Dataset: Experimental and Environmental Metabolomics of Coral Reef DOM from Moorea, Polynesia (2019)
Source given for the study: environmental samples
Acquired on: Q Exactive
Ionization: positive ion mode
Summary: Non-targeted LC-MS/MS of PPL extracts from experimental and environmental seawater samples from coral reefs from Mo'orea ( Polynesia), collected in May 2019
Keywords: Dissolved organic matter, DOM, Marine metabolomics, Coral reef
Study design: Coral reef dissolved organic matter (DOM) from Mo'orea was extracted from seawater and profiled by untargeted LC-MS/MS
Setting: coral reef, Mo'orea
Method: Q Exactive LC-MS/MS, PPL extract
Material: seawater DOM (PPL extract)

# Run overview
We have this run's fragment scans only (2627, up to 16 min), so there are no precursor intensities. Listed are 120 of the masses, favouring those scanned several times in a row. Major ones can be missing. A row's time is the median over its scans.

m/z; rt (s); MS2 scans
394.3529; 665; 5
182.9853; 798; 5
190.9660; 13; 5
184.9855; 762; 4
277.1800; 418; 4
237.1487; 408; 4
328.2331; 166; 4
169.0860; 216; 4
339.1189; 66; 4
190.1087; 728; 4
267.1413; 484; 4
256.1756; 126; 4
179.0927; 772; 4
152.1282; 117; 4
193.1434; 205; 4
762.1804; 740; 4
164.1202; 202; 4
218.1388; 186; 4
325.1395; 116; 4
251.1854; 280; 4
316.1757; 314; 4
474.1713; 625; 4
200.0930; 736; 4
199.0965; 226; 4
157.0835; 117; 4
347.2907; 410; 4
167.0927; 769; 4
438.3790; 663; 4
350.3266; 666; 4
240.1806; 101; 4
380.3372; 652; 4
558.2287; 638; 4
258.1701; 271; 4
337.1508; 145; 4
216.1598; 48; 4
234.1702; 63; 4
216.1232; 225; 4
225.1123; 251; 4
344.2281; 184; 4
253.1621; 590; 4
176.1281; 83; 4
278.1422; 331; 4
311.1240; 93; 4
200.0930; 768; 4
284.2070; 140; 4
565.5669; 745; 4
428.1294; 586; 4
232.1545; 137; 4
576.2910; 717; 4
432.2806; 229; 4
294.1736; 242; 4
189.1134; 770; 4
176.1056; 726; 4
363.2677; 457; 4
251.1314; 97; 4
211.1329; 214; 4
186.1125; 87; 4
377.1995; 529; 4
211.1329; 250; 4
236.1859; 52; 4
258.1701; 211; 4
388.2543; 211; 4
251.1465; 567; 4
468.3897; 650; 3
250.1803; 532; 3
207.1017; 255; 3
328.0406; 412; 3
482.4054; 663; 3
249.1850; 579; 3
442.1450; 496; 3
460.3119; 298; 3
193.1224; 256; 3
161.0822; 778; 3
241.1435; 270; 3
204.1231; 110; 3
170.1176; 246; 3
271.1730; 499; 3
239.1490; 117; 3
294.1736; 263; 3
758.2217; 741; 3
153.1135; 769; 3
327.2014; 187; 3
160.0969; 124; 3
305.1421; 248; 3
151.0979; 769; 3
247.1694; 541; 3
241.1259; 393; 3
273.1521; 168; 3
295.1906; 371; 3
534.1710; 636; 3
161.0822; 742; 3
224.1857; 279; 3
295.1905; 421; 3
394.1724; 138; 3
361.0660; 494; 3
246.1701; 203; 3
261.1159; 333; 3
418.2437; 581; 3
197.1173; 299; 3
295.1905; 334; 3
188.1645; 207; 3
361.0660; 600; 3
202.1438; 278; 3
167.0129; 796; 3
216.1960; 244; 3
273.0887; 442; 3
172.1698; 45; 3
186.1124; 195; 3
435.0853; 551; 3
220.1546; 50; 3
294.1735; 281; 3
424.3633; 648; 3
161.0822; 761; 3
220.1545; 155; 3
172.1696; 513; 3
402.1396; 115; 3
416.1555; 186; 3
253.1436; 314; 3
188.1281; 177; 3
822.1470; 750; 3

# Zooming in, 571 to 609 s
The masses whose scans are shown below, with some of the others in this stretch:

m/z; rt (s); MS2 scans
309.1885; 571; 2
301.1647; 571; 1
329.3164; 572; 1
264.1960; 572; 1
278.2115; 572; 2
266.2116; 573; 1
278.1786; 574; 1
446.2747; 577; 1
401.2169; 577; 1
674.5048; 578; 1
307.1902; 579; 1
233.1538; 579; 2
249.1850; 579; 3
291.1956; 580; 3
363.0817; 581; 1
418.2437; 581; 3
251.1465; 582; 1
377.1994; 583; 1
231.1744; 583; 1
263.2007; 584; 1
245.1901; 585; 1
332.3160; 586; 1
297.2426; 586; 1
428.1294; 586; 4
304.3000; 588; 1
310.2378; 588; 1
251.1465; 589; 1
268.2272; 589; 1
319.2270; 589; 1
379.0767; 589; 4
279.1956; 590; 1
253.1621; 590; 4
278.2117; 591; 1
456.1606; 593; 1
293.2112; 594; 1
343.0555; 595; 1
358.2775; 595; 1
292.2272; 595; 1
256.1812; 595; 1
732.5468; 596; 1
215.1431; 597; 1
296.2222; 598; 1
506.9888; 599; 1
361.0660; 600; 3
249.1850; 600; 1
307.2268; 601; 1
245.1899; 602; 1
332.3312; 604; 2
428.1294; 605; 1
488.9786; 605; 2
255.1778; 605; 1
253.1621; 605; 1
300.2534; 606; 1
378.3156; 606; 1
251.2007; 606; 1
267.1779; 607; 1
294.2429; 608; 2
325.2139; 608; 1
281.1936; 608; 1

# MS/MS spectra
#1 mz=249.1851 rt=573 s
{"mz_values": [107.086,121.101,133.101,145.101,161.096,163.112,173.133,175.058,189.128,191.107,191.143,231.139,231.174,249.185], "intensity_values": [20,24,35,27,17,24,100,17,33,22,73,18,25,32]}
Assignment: The ion is C16H25O2+. A better scan would help confirm this.
Annotated peaks: 249.185 C16H25O2+ precursor | 231.174 C16H23O+ | 191.143 C13H19O+ | 191.107 C12H15O2+ | 189.128 C13H17O+ | 173.133 C13H17+ | 163.112 C11H15O+ | 161.096 C11H13O+ | 145.101 C11H13+ | 133.101 C10H13+ | 107.086 C8H11+

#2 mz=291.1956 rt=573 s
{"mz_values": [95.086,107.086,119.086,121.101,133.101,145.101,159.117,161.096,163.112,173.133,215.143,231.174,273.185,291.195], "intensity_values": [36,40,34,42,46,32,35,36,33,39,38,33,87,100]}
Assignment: Level 3: related to the [M+H]+ ion of Medrysone, CC(=O)C1CCC2C3CC(C)C4=CC(=O)CCC4(C)C3C(O)CC12C, with -C4H6 (-54.0470 Da). Ion C18H27O3+, neutral C18H26O3. The scaffold is a hypothesis.
Annotated peaks: 291.195 C18H27O3+ precursor | 273.185 C18H25O2+ | 231.174 C16H23O+ | 215.143 C15H19O+ | 173.133 C13H17+ | 163.112 C11H15O+ | 161.096 C11H13O+ | 159.117 C12H15+ | 145.101 C11H13+ | 133.101 C10H13+ | 119.086 C9H11+ | 107.086 C8H11+ | 95.086 C7H11+

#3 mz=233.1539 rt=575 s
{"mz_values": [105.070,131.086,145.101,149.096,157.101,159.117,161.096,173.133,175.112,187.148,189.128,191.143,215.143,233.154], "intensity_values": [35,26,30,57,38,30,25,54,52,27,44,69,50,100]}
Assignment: The ion is C15H21O2+.
Annotated peaks: 233.154 C15H21O2+ precursor | 215.143 C15H19O+ | 191.143 C13H19O+ | 189.128 C13H17O+ | 187.148 C14H19+ | 175.112 C12H15O+ | 173.133 C13H17+ | 161.096 C11H13O+ | 159.117 C12H15+ | 157.101 C12H13+ | 149.096 C10H13O+ | 145.101 C11H13+ | 131.086 C10H11+ | 105.070 C8H9+

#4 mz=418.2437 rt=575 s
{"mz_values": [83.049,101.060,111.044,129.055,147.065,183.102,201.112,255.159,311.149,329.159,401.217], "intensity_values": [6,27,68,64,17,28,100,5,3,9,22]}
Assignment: The ion is C20H36NO8+.
Annotated peaks: 401.217 C20H33O8+ | 329.159 C16H25O7+ | 255.159 C14H23O4+ | 201.112 C10H17O4+ | 183.102 C10H15O3+ | 147.065 C6H11O4+ | 129.055 C6H9O3+ | 111.044 C6H7O2+ | 101.060 C5H9O2+ | 83.049 C5H7O+

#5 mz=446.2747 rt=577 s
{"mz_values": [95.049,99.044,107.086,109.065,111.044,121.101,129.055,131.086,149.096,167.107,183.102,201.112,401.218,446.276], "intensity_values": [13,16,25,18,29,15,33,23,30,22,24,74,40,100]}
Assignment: Likely formula C22H36O8 ([M+NH4]+, ion C22H40NO8+).
Annotated peaks: 446.276 C22H40NO8+ precursor | 401.218 C20H33O8+ | 201.112 C10H17O4+ | 183.102 C10H15O3+ | 167.107 C10H15O2+ | 149.096 C10H13O+ | 131.086 C10H11+ | 129.055 C6H9O3+ | 111.044 C6H7O2+ | 109.065 C7H9O+ | 107.086 C8H11+ | 99.044 C5H7O2+ | 95.049 C6H7O+

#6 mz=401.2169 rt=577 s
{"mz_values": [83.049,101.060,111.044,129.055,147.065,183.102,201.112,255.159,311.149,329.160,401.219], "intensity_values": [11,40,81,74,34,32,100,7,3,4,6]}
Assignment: The ion is C20H33O8+. Class: Carboxylic acids and derivatives.
Annotated peaks: 401.219 C20H33O8+ precursor | 255.159 C14H23O4+ | 201.112 C10H17O4+ | 183.102 C10H15O3+ | 147.065 C6H11O4+ | 129.055 C6H9O3+ | 111.044 C6H7O2+ | 101.060 C5H9O2+ | 83.049 C5H7O+

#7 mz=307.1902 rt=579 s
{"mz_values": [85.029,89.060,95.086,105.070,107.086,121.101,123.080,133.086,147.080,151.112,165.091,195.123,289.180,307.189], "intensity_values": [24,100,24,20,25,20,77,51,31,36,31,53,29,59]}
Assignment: The ion is C18H27O4+.
Annotated peaks: 307.189 C18H27O4+ precursor | 289.180 C18H25O3+ | 165.091 C10H13O2+ | 151.112 C10H15O+ | 147.080 C10H11O+ | 107.086 C8H11+ | 105.070 C8H9+ | 95.086 C7H11+ | 85.029 C4H5O2+

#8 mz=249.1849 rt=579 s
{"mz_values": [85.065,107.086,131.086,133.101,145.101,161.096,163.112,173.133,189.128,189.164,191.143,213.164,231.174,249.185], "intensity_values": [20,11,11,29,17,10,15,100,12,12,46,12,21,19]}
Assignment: The ion is C16H25O2+. A better scan would help confirm this.
Annotated peaks: 249.185 C16H25O2+ precursor | 231.174 C16H23O+ | 213.164 C16H21+ | 191.143 C13H19O+ | 189.164 C14H21+ | 189.128 C13H17O+ | 173.133 C13H17+ | 163.112 C11H15O+ | 161.096 C11H13O+ | 145.101 C11H13+ | 133.101 C10H13+ | 131.086 C10H11+ | 107.086 C8H11+ | 85.065 C5H9O+

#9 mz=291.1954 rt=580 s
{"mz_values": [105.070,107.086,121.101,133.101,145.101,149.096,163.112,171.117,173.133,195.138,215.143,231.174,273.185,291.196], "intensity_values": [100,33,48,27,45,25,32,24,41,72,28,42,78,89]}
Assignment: The ion is C18H27O3+.
Annotated peaks: 291.196 C18H27O3+ precursor | 273.185 C18H25O2+ | 231.174 C16H23O+ | 215.143 C15H19O+ | 195.138 C12H19O2+ | 173.133 C13H17+ | 171.117 C13H15+ | 163.112 C11H15O+ | 149.096 C10H13O+ | 145.101 C11H13+ | 133.101 C10H13+ | 107.086 C8H11+ | 105.070 C8H9+

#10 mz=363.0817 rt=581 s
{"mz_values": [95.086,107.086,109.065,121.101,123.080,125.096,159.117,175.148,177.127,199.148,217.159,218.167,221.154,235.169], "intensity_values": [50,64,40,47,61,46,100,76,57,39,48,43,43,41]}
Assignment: Small ions: 159.117 C12H15+, 125.096 C8H13O+, 109.065 C7H9O+, 107.086 C8H11+, 95.086 C7H11+. Candidate ion formulas, none certain: C16H20BrN4O+, score 0.09.

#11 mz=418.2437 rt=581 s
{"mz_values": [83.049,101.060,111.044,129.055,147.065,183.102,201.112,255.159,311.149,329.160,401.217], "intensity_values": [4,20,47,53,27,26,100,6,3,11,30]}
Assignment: The ion is C20H36NO8+.
Annotated peaks: 401.217 C20H33O8+ | 329.160 C16H25O7+ | 255.159 C14H23O4+ | 201.112 C10H17O4+ | 183.102 C10H15O3+ | 147.065 C6H11O4+ | 129.055 C6H9O3+ | 111.044 C6H7O2+ | 101.060 C5H9O2+ | 83.049 C5H7O+

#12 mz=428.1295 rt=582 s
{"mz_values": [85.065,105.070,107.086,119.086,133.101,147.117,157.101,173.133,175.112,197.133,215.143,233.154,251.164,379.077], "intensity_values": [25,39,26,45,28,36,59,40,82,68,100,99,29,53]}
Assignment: Small ions: 173.133 C13H17+, 157.101 C12H13+, 147.117 C11H15+, 133.101 C10H13+, 119.086 C9H11+, 107.086 C8H11+, 105.070 C8H9+, 85.065 C5H9O+. Candidate ion formulas, none certain: C17H22N3O10+, score 0.12; C13H28NNaO11P+, score 0.08.

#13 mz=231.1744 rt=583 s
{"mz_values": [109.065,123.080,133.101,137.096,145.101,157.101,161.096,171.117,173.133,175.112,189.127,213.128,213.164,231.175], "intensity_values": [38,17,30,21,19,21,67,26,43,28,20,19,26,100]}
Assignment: The ion is C16H23O+.
Annotated peaks: 231.175 C16H23O+ precursor | 213.164 C16H21+ | 189.127 C13H17O+ | 175.112 C12H15O+ | 173.133 C13H17+ | 171.117 C13H15+ | 161.096 C11H13O+ | 157.101 C12H13+ | 145.101 C11H13+ | 137.096 C9H13O+ | 133.101 C10H13+ | 109.065 C7H9O+

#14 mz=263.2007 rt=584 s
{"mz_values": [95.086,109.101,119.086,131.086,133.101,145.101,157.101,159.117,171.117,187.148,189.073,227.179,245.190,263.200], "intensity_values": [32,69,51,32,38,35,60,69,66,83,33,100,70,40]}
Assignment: The ion is C17H27O2+.
Annotated peaks: 263.200 C17H27O2+ precursor | 245.190 C17H25O+ | 227.179 C17H23+ | 187.148 C14H19+ | 159.117 C12H15+ | 145.101 C11H13+ | 133.101 C10H13+ | 131.086 C10H11+ | 119.086 C9H11+ | 109.101 C8H13+ | 95.086 C7H11+

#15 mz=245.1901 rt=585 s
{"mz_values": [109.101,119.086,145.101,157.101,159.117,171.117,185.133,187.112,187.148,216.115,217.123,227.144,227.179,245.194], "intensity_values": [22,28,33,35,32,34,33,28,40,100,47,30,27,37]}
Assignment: Best ion formula, uncertain: C17H25O+.
Annotated peaks: 227.179 C17H23+ | 187.148 C14H19+ | 187.112 C13H15O+ | 185.133 C14H17+ | 171.117 C13H15+ | 159.117 C12H15+ | 157.101 C12H13+ | 145.101 C11H13+ | 119.086 C9H11+ | 109.101 C8H13+

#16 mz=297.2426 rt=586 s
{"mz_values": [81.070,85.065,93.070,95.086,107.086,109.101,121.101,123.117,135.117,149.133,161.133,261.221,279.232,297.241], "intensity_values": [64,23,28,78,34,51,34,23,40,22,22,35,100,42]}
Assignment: The ion is C18H33O3+.
Annotated peaks: 297.241 C18H33O3+ precursor | 279.232 C18H31O2+ | 261.221 C18H29O+ | 161.133 C12H17+ | 149.133 C11H17+ | 135.117 C10H15+ | 123.117 C9H15+ | 109.101 C8H13+ | 107.086 C8H11+ | 95.086 C7H11+ | 93.070 C7H9+ | 85.065 C5H9O+ | 81.070 C6H9+

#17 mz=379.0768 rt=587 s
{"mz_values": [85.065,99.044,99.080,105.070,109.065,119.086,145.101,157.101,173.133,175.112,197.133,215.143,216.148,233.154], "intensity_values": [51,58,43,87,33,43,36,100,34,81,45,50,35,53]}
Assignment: Small ions: 173.133 C13H17+, 157.101 C12H13+, 145.101 C11H13+, 119.086 C9H11+, 109.065 C7H9O+, 105.070 C8H9+, 99.080 C6H11O+, 99.044 C5H7O2+, 85.065 C5H9O+. Candidate ion formulas, none certain: C16H20BrN4O2+, score 0.49; C19H20ClO4S+, score 0.12.

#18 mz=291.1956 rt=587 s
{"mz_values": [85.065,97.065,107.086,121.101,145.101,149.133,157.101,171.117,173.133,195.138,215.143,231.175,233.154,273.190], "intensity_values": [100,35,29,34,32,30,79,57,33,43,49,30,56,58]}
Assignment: Losses from the precursor: C2H4O2 to 231.175. Small ions: 173.133 C13H17+, 171.117 C13H15+, 157.101 C12H13+, 149.133 C11H17+, 145.101 C11H13+, 107.086 C8H11+, 97.065 C6H9O+, 85.065 C5H9O+.

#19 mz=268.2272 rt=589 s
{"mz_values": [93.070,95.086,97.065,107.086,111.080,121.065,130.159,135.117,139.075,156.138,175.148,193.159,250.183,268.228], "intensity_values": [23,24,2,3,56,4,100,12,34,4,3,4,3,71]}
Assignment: The ion is C16H30NO2+.
Annotated peaks: 268.228 C16H30NO2+ precursor | 156.138 C9H18NO+ | 139.075 C8H11O2+ | 135.117 C10H15+ | 130.159 C8H20N+ | 111.080 C7H11O+ | 95.086 C7H11+ | 93.070 C7H9+

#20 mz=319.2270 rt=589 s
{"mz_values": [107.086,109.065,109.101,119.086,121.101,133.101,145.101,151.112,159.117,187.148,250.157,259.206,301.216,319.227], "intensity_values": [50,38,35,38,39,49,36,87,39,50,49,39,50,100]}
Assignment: The ion is C20H31O3+.
Annotated peaks: 319.227 C20H31O3+ precursor | 301.216 C20H29O2+ | 259.206 C18H27O+ | 250.157 C15H22O3+• | 187.148 C14H19+ | 159.117 C12H15+ | 151.112 C10H15O+ | 145.101 C11H13+ | 133.101 C10H13+ | 119.086 C9H11+ | 109.101 C8H13+ | 109.065 C7H9O+ | 107.086 C8H11+

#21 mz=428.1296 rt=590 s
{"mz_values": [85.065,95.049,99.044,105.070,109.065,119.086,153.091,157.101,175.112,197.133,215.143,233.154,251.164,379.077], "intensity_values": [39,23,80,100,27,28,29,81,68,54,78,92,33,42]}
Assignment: Small ions: 157.101 C12H13+, 153.091 C9H13O2+, 119.086 C9H11+, 109.065 C7H9O+, 105.070 C8H9+, 99.044 C5H7O2+, 95.049 C6H7O+, 85.065 C5H9O+. Candidate ion formulas, none certain: C17H22N3O10+, score 0.35.

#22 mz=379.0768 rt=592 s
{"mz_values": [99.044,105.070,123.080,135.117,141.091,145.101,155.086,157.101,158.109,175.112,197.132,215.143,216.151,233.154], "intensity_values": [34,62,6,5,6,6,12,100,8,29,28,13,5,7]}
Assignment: Small ions: 157.101 C12H13+, 155.086 C12H11+, 145.101 C11H13+, 141.091 C8H13O2+, 135.117 C10H15+, 105.070 C8H9+, 99.044 C5H7O2+. Candidate ion formulas, none certain: C19H20ClO4S+, score 0.14; C16H15N2O9+, score 0.12.

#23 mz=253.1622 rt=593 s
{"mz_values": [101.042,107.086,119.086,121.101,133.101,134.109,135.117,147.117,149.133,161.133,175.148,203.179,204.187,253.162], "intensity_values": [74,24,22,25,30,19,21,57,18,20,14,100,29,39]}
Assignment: Best ion formula, uncertain: C15H25OS+.
Annotated peaks: 253.162 C15H25OS+ precursor | 204.187 C15H24+• | 203.179 C15H23+ | 175.148 C13H19+ | 161.133 C12H17+ | 149.133 C11H17+ | 147.117 C11H15+ | 135.117 C10H15+ | 134.109 C10H14+• | 133.101 C10H13+ | 119.086 C9H11+ | 107.086 C8H11+ | 101.042 C5H9S+

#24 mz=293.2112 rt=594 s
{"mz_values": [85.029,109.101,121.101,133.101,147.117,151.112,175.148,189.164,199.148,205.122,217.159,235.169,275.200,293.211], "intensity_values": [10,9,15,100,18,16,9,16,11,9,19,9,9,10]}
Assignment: The ion is C18H29O3+.
Annotated peaks: 293.211 C18H29O3+ precursor | 275.200 C18H27O2+ | 235.169 C15H23O2+ | 217.159 C15H21O+ | 205.122 C13H17O2+ | 199.148 C15H19+ | 189.164 C14H21+ | 175.148 C13H19+ | 151.112 C10H15O+ | 147.117 C11H15+ | 133.101 C10H13+ | 109.101 C8H13+ | 85.029 C4H5O2+

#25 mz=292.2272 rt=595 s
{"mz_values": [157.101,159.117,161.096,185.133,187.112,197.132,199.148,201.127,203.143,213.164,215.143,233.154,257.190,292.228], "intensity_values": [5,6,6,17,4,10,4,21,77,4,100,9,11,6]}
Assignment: Likely formula C18H26O2 ([M+NH4]+, ion C18H30NO2+).
Annotated peaks: 292.228 C18H30NO2+ precursor | 257.190 C18H25O+ | 233.154 C15H21O2+ | 215.143 C15H19O+ | 213.164 C16H21+ | 203.143 C14H19O+ | 199.148 C15H19+ | 197.132 C15H17+ | 161.096 C11H13O+ | 159.117 C12H15+ | 157.101 C12H13+

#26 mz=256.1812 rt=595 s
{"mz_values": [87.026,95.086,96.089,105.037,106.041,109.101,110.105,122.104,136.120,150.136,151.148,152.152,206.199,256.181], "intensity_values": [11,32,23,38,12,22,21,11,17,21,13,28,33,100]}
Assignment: Best ion formula, uncertain: C15H27OS+. What was isolated is the M+1 isotope of that ion.

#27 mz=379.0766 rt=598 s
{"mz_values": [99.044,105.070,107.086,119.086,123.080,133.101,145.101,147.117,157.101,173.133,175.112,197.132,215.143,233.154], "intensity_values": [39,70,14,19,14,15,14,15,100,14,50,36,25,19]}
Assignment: Small ions: 173.133 C13H17+, 157.101 C12H13+, 147.117 C11H15+, 145.101 C11H13+, 133.101 C10H13+, 119.086 C9H11+, 107.086 C8H11+, 105.070 C8H9+, 99.044 C5H7O2+.

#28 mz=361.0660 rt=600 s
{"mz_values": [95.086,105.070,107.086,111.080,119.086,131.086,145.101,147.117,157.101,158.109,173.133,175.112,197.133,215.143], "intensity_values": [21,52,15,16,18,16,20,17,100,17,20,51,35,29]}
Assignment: Small ions: 157.101 C12H13+, 147.117 C11H15+, 145.101 C11H13+, 131.086 C10H11+, 119.086 C9H11+, 111.080 C7H11O+, 107.086 C8H11+, 105.070 C8H9+, 95.086 C7H11+. Candidate ion formulas, none certain: C16H18BrN4O+, score 0.39.

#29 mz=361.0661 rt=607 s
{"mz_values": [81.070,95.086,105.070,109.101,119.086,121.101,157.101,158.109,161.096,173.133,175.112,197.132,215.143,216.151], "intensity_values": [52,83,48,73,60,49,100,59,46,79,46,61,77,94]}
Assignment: Small ions: 157.101 C12H13+, 119.086 C9H11+, 109.101 C8H13+, 105.070 C8H9+, 95.086 C7H11+, 81.070 C6H9+.

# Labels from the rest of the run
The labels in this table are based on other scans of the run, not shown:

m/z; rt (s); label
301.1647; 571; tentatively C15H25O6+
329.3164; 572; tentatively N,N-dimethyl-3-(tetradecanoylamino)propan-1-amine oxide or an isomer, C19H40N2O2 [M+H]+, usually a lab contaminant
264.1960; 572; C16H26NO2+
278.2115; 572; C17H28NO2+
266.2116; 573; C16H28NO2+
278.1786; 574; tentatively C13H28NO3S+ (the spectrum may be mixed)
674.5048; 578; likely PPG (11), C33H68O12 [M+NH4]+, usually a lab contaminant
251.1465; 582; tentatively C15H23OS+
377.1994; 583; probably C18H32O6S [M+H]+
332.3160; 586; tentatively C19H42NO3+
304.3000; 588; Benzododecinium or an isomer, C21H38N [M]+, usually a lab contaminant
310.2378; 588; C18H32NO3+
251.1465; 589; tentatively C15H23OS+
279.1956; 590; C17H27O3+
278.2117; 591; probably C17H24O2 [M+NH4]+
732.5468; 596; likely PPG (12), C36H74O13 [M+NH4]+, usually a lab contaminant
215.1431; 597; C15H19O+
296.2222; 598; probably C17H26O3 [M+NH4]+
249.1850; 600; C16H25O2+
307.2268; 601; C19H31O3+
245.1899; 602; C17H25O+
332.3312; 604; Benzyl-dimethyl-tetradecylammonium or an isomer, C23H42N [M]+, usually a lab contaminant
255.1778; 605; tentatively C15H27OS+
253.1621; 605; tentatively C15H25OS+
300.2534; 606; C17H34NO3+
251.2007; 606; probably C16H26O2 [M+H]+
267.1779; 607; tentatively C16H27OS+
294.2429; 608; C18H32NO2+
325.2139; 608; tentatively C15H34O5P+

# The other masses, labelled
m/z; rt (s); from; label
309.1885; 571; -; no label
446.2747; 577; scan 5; probably C22H36O8 [M+NH4]+
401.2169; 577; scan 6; C20H33O8+
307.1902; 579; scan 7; C18H27O4+
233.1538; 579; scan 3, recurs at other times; C15H21O2+ (perhaps background, or a peak's tail)
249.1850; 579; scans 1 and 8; probably C16H25O2+
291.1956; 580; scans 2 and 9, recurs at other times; probably C18H26O3 [M+H]+ (perhaps background, or a peak's tail)
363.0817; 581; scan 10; no label
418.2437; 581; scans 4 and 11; C20H36NO8+
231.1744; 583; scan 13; C16H23O+
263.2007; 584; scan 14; C17H27O2+
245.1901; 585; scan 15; tentatively C17H25O+
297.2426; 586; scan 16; C18H33O3+
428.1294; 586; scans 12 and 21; no label
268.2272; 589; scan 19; C16H30NO2+
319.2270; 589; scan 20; C20H31O3+
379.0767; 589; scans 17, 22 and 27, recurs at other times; no label (perhaps background, or a peak's tail)
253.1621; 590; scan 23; tentatively C15H25OS+
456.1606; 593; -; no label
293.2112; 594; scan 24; C18H29O3+
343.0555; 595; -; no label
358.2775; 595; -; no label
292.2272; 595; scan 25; probably C18H26O2 [M+NH4]+
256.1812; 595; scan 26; perhaps an isotope peak of C15H27OS+
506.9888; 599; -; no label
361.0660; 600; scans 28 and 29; no label
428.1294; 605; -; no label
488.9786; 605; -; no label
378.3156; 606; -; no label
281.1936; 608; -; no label